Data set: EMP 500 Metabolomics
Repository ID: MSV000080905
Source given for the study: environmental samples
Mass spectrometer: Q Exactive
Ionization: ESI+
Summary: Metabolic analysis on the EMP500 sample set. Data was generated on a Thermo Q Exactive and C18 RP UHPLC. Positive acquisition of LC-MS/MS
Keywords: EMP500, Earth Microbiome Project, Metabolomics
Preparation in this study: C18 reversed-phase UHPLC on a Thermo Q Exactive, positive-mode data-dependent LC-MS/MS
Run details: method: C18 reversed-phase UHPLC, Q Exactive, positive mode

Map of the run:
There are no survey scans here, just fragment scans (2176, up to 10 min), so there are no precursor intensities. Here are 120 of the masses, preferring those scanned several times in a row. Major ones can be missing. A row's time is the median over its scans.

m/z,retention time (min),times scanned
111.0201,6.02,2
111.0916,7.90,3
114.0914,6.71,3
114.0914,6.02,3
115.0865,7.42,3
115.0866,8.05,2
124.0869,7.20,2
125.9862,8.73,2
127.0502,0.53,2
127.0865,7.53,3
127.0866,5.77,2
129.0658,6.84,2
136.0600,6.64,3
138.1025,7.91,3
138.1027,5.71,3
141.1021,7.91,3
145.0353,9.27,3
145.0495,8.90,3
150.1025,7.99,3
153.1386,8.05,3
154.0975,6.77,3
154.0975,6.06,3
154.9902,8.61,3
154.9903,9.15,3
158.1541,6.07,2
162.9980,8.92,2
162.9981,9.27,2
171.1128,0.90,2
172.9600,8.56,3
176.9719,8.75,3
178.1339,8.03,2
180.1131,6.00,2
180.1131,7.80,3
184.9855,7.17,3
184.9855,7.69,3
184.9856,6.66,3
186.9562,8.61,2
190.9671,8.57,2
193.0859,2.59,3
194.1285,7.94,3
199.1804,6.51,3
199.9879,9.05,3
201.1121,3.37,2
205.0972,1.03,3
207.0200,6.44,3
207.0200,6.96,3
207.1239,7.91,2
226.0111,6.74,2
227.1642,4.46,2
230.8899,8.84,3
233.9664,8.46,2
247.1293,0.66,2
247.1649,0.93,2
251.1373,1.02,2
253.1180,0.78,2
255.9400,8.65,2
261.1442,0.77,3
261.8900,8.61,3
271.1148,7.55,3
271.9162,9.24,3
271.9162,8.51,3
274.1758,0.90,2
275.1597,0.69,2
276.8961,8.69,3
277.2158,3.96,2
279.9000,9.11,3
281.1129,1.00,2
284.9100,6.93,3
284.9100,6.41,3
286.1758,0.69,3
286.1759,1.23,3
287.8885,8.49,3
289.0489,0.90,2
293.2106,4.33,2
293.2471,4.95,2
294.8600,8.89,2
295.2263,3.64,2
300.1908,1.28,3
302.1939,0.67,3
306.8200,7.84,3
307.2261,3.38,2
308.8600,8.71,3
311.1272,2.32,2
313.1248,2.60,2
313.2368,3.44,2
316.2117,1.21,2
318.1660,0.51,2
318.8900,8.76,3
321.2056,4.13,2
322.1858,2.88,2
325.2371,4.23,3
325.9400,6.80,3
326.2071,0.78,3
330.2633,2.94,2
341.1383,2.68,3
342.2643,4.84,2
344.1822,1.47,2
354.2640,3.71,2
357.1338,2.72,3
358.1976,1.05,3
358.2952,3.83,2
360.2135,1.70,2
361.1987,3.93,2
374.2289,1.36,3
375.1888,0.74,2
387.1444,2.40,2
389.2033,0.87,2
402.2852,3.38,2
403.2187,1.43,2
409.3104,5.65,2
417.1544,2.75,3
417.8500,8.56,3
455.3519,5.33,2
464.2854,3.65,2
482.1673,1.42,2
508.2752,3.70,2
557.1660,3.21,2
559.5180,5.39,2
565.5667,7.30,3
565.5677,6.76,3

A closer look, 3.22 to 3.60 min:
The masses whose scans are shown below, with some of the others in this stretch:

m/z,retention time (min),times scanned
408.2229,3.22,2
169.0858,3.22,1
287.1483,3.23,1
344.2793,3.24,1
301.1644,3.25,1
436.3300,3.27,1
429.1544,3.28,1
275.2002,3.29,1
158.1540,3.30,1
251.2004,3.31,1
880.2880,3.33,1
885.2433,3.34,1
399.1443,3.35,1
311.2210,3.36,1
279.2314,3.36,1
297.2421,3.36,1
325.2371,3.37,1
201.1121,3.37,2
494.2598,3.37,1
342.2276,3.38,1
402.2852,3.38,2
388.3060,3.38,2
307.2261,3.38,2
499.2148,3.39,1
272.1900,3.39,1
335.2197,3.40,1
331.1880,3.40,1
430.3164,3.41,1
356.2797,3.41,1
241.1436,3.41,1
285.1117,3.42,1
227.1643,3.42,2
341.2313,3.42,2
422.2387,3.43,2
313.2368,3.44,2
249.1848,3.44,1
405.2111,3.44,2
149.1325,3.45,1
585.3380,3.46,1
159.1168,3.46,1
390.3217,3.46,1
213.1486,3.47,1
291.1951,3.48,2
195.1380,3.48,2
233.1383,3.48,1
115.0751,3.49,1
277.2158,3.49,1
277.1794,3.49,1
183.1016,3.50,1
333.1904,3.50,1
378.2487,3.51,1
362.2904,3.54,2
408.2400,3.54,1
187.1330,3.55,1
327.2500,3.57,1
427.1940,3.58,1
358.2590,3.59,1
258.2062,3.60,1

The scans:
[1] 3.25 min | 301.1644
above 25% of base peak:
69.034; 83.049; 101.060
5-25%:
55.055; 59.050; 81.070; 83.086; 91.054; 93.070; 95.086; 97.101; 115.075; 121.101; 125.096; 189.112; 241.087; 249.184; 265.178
Assigned product ions: 101.060 C5H9O2+, 83.049 C5H7O+, 69.034 C4H5O+. Best ion formula, uncertain: C15H25O6+.

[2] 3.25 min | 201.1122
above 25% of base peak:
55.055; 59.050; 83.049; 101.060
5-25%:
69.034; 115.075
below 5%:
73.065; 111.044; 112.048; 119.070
Fragments: 101.060 C5H9O2+, 83.049 C5H7O+, 59.050 C3H7O+, 55.055 C4H7+. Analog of Ethylene glycol diglycidyl ether (C(COCC1CO1)OCC1CO1); mass difference +26.0157, +C2H2. Ion C10H17O4+, neutral C10H16O4. The scaffold is a hypothesis.

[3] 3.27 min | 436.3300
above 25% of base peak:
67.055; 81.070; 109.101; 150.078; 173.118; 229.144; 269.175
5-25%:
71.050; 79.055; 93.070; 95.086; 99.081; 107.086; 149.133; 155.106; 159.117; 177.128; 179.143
C22H46NO7+; most likely C22H42O7 as [M+NH4]+. No structure assigned.

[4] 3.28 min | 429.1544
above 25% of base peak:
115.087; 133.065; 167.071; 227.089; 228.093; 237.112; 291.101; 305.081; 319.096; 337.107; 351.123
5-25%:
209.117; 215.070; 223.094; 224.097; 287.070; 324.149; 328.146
Small ions: 115.087 C5H11N2O+. Formula: undetermined. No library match.

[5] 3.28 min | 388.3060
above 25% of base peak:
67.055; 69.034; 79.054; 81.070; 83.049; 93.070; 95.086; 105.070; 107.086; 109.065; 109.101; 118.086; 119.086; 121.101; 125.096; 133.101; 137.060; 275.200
Assigned product ions: 137.060 C8H9O2+, 121.101 C9H13+, 95.086 C7H11+, 83.049 C5H7O+, 81.070 C6H9+, 79.054 C6H7+. The ion is C21H42NO5+.

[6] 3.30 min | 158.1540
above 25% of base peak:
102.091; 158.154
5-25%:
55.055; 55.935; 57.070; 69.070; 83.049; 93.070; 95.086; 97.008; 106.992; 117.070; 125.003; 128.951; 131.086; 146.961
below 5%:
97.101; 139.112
Losses from the precursor: C4H8 to 102.091. Fragments: 102.091 C5H12NO+, 57.070 C4H9+. C9H20NO+; most likely C9H19NO as [M+H]+. No structure assigned.

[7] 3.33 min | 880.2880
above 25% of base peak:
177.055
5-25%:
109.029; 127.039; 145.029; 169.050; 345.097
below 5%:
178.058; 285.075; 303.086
Fragments: 177.055 C10H9O3+, 169.050 C8H9O4+, 145.029 C9H5O2+, 109.029 C6H5O2+. Tentatively COc1cc(C=CC(=O)OCC2OC(COC(C)=O)(OC3OC(COC(C)=O)C(O)C(OC(C)=O)C3OC(C)=O)C(OC(=O)C=Cc3ccc(O)c(OC)c3)C2O)ccc1O or a related isomer (C40H46O21, [M+NH4]+).

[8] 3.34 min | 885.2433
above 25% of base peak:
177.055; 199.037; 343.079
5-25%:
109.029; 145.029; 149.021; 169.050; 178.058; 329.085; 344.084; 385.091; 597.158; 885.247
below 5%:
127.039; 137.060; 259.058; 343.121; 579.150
Elutes with scan 7, and together they fit one molecule, C40H46O21, as [M+NH4]+ there and [M+Na]+ here. Fragment formulas: 343.079 C16H16NaO7+, 199.037 C10H8NaO3+, 177.055 C10H9O3+, 145.029 C9H5O2+. Tentatively COc1cc(C=CC(=O)OCC2OC(COC(C)=O)(OC3OC(COC(C)=O)C(O)C(OC(C)=O)C3OC(C)=O)C(OC(=O)C=Cc3ccc(O)c(OC)c3)C2O)ccc1O or a related isomer (C40H46O21, [M+Na]+).

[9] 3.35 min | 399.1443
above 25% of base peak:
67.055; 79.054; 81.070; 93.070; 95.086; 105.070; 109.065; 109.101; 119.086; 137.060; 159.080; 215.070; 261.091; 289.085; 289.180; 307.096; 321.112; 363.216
Small ions: 105.070 C8H9+, 95.086 C7H11+, 93.070 C7H9+, 81.070 C6H9+, 79.054 C6H7+. Formula: undetermined. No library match.

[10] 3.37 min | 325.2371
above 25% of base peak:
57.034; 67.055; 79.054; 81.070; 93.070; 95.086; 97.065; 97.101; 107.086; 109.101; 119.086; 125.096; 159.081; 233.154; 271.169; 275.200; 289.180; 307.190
Fragment formulas: 159.081 C11H11O+, 81.070 C6H9+. C19H33O4+; most likely C19H32O4 as [M+H]+. No structure assigned.

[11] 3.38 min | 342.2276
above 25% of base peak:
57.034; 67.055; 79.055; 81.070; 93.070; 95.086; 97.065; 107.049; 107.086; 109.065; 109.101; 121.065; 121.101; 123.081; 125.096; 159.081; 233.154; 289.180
The ion is C18H32NO5+.

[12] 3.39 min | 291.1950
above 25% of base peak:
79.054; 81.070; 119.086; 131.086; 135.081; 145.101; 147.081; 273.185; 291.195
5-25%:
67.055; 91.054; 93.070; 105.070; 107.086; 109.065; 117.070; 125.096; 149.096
Peaks explained: 273.185 C18H25O2+, 147.081 C10H11O+, 119.086 C9H11+, 81.070 C6H9+. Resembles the [M+H]+ spectrum of FA 18:4;O (m/z 293.2111); the precursor differs by -H2. That gives C18H26O3 ([M+H]+). Most simply two fewer hydrogens (one more ring or double bond), position undetermined. The formula is firmer than the structure.

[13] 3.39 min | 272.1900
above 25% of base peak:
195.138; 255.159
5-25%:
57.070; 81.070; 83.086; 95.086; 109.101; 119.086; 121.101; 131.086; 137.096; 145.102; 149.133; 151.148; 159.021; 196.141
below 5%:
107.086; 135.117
Small ions: 149.133 C11H17+, 109.101 C8H13+, 95.086 C7H11+, 81.070 C6H9+, 57.070 C4H9+. Formula: undetermined. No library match.

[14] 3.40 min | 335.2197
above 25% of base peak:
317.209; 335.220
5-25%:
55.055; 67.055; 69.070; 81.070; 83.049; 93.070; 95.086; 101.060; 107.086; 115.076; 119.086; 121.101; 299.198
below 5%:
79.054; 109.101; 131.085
Losses from the precursor: H2O to 317.209, 2 H2O to 299.198. Small ions: 115.076 C6H11O2+, 95.086 C7H11+, 93.070 C7H9+, 83.049 C5H7O+, 81.070 C6H9+. Candidate ion formulas, none certain: C18H32NaO4+, score 0.49. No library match.

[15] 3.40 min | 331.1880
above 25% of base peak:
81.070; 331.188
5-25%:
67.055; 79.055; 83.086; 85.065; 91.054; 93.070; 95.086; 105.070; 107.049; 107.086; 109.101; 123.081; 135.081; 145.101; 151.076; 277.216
The ion is C18H28NaO4+. Another ion of the same compound would help confirm this.

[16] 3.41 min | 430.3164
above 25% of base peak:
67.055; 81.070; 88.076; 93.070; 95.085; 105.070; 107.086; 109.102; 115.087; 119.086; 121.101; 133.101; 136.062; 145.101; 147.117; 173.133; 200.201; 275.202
The ion is C23H44NO6+. This scan alone may not settle the call.

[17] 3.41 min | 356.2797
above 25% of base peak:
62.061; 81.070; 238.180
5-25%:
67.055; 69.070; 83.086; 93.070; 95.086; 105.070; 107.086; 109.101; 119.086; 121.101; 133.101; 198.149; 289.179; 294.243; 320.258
Losses from the precursor: 2 H2O to 320.258. Assigned ions: 238.180 C14H24NO2+, 81.070 C6H9+, 62.061 C2H8NO+. C20H38NO4+; most likely C20H37NO4 as [M+H]+. No structure assigned.

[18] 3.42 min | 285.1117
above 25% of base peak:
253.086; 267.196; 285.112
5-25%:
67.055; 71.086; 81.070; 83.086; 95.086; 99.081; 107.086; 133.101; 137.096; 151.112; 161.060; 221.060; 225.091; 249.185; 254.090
Fragment formulas: 253.086 C16H13O3+, 225.091 C15H13O2+. The ion is C17H17O4+.
Ranked candidates for C17H18O5 [M+H-H2O]+: guaiacyl chalcone, COc1cc(C=CC(O)c2ccc(O)c(OC)c2)ccc1O 0.40 | something else 0.60

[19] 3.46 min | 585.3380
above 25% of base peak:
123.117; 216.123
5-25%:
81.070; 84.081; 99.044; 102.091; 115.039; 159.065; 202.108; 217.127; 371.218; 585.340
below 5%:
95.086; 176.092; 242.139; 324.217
Assigned ions: 371.218 C18H31N2O6+, 216.123 C10H18NO4+, 159.065 C7H11O4+, 123.117 C9H15+, 84.081 C5H10N+, 81.070 C6H9+. Best ion formula, uncertain: C29H49N2O10+.

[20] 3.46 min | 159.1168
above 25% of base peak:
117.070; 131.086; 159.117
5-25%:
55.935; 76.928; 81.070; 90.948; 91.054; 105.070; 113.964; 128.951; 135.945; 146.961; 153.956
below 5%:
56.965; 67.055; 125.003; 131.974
Peaks explained: 131.086 C10H11+, 117.070 C9H9+, 105.070 C8H9+, 91.054 C7H7+, 81.070 C6H9+, 67.055 C5H7+. The ion is C12H15+.
Ranked candidates for C12H16O [M+H-H2O]+: 4,6-dimethyl-1,2,3,4-tetrahydronaphthalen-1-ol, Cc1ccc2c(c1)C(C)CCC2O 0.09 | 1,6-dimethyl-3,4-dihydro-2H-naphthalen-1-ol, Cc1ccc2c(c1)CCCC2(C)O 0.09 | 4,5-dimethyl-1,2,3,4-tetrahydronaphthalen-1-ol, Cc1cccc2c1C(C)CCC2O 0.05 | 2,2,5-trimethyl-1,3-dihydroinden-1-ol, Cc1ccc2c(c1)CC(C)(C)C2O 0.03 | something else 0.74

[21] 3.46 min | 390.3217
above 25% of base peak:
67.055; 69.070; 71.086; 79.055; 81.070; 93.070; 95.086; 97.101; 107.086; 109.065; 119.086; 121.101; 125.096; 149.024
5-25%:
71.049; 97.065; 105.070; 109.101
Fragments: 95.086 C7H11+, 81.070 C6H9+, 67.055 C5H7+. C21H44NO5+; most likely C21H40O5 as [M+NH4]+. No structure assigned.

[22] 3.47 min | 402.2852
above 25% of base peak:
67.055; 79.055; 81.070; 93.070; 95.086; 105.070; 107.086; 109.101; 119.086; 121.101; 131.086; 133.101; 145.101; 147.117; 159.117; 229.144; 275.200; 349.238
C21H40NO6+; most likely C21H36O6 as [M+NH4]+. No structure assigned.

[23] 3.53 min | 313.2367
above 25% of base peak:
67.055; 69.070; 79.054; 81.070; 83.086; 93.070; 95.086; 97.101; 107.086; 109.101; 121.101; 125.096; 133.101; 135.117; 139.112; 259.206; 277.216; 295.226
Peaks explained: 277.216 C18H29O2+, 121.101 C9H13+, 81.070 C6H9+. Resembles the [M+H-H2O]+ spectrum of FA 18:2;O3 (m/z 311.2217); the precursor differs by +H2. Ion formula C18H33O4+. Suggests two more hydrogens (a reduced form). The formula is firmer than the structure.

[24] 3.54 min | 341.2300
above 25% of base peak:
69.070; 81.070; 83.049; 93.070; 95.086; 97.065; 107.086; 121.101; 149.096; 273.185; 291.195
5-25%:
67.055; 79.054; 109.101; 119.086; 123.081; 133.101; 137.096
Assigned product ions: 291.195 C18H27O3+, 97.065 C6H9O+, 69.070 C5H9+. C19H33O5+; most likely C19H32O5 as [M+H]+. No structure assigned.

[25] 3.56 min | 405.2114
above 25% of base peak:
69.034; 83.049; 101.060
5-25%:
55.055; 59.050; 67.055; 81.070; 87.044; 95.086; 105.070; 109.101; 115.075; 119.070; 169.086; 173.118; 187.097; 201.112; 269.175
Assigned ions: 101.060 C5H9O2+, 87.044 C4H7O2+, 83.049 C5H7O+, 69.034 C4H5O+. Best ion formula, uncertain: C19H33O9+.

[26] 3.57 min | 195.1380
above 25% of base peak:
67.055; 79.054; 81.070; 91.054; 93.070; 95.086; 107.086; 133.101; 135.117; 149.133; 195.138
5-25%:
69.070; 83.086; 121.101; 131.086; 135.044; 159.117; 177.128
Assigned product ions: 135.117 C10H15+, 133.101 C10H13+, 107.086 C8H11+, 93.070 C7H9+, 81.070 C6H9+, 67.055 C5H7+. The ion is C12H19O2+.

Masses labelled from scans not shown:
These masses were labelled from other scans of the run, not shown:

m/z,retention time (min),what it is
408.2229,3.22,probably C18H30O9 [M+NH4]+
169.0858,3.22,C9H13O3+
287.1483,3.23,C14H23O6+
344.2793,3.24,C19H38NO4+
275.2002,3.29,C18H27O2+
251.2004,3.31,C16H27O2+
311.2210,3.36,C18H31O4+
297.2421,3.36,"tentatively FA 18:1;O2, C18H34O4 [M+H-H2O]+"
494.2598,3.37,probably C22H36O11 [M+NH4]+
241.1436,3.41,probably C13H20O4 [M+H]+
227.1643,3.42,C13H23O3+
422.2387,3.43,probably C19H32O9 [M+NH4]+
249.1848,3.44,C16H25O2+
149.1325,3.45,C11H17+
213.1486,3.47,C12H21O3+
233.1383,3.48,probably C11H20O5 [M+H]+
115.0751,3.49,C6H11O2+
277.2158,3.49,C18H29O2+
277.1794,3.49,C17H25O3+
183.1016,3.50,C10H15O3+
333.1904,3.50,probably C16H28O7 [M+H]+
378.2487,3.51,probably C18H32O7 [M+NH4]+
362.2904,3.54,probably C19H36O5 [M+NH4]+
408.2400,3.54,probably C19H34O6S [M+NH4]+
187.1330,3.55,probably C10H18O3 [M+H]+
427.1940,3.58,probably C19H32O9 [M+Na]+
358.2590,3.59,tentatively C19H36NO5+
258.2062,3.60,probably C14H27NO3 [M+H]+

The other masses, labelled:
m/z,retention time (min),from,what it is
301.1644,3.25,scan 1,tentatively C15H25O6+
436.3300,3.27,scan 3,probably C22H42O7 [M+NH4]+
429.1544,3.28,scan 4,unknown
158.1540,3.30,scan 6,probably C9H19NO [M+H]+
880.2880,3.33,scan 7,"tentatively COc1cc(C=CC(=O)OCC2OC(COC(C)=O)(OC3OC(COC(C)=O)C(O)C(OC(C)=O)C3OC(C)=O)C(OC(=O)C=Cc3ccc(O)c(OC)c3)C2O)ccc1O or an isomer, C40H46O21 [M+NH4]+"
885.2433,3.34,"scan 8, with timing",probably [M+Na]+ of the molecule that gives 880.2880 (C40H46O21)
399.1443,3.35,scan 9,unknown
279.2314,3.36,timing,probably [M+H-2H2O]+ of the molecule that gives 297.2421 (tentatively FA 18:1;O2)
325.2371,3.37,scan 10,probably C19H32O4 [M+H]+
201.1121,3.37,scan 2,C10H17O4+
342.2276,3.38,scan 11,C18H32NO5+
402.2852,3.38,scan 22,probably C21H36O6 [M+NH4]+
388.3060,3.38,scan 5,C21H42NO5+
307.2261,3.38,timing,probably [M+H-H2O]+ of the molecule that gives 325.2371 (C19H32O4)
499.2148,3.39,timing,probably [M+Na]+ of the molecule that gives 494.2598 (C22H36O11)
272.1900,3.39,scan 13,unknown
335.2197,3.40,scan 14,unknown
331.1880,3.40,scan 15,probably C18H28NaO4+
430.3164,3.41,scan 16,probably C23H44NO6+
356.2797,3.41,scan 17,probably C20H37NO4 [M+H]+
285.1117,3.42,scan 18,C17H17O4+
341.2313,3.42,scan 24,probably C19H32O5 [M+H]+
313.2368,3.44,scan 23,C18H33O4+
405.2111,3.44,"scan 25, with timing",probably [M+H]+ of the molecule that gives 422.2387 (C19H32O9)
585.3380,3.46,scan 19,tentatively C29H49N2O10+
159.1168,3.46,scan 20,C12H15+
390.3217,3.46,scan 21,probably C21H40O5 [M+NH4]+
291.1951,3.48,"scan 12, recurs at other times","probably C18H26O3 [M+H]+ (perhaps background, or a peak's tail)"
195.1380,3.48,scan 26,C12H19O2+
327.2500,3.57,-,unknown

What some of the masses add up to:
- At 3.33 min, 2 masses probably come from one molecule, tentatively COc1cc(C=CC(=O)OCC2OC(COC(C)=O)(OC3OC(COC(C)=O)C(O)C(OC(C)=O)C3OC(C)=O)C(OC(=O)C=Cc3ccc(O)c(OC)c3)C2O)ccc1O or an isomer (C40H46O21): 880.2880 [M+NH4]+ and 885.2433 [M+Na]+.
- At 3.36 min, 2 masses probably come from one molecule, tentatively FA 18:1;O2 (C18H34O4): 297.2421 [M+H-H2O]+ and 279.2314 [M+H-2H2O]+.
- At 3.37 min, 2 masses probably come from one molecule, C19H32O4: 325.2371 [M+H]+ and 307.2261 [M+H-H2O]+.
- At 3.37 min, 2 masses probably come from one molecule, C22H36O11: 494.2598 [M+NH4]+ and 499.2148 [M+Na]+.
- At 3.43 min, 2 masses probably come from one molecule, C19H32O9: 422.2387 [M+NH4]+ and 405.2111 [M+H]+.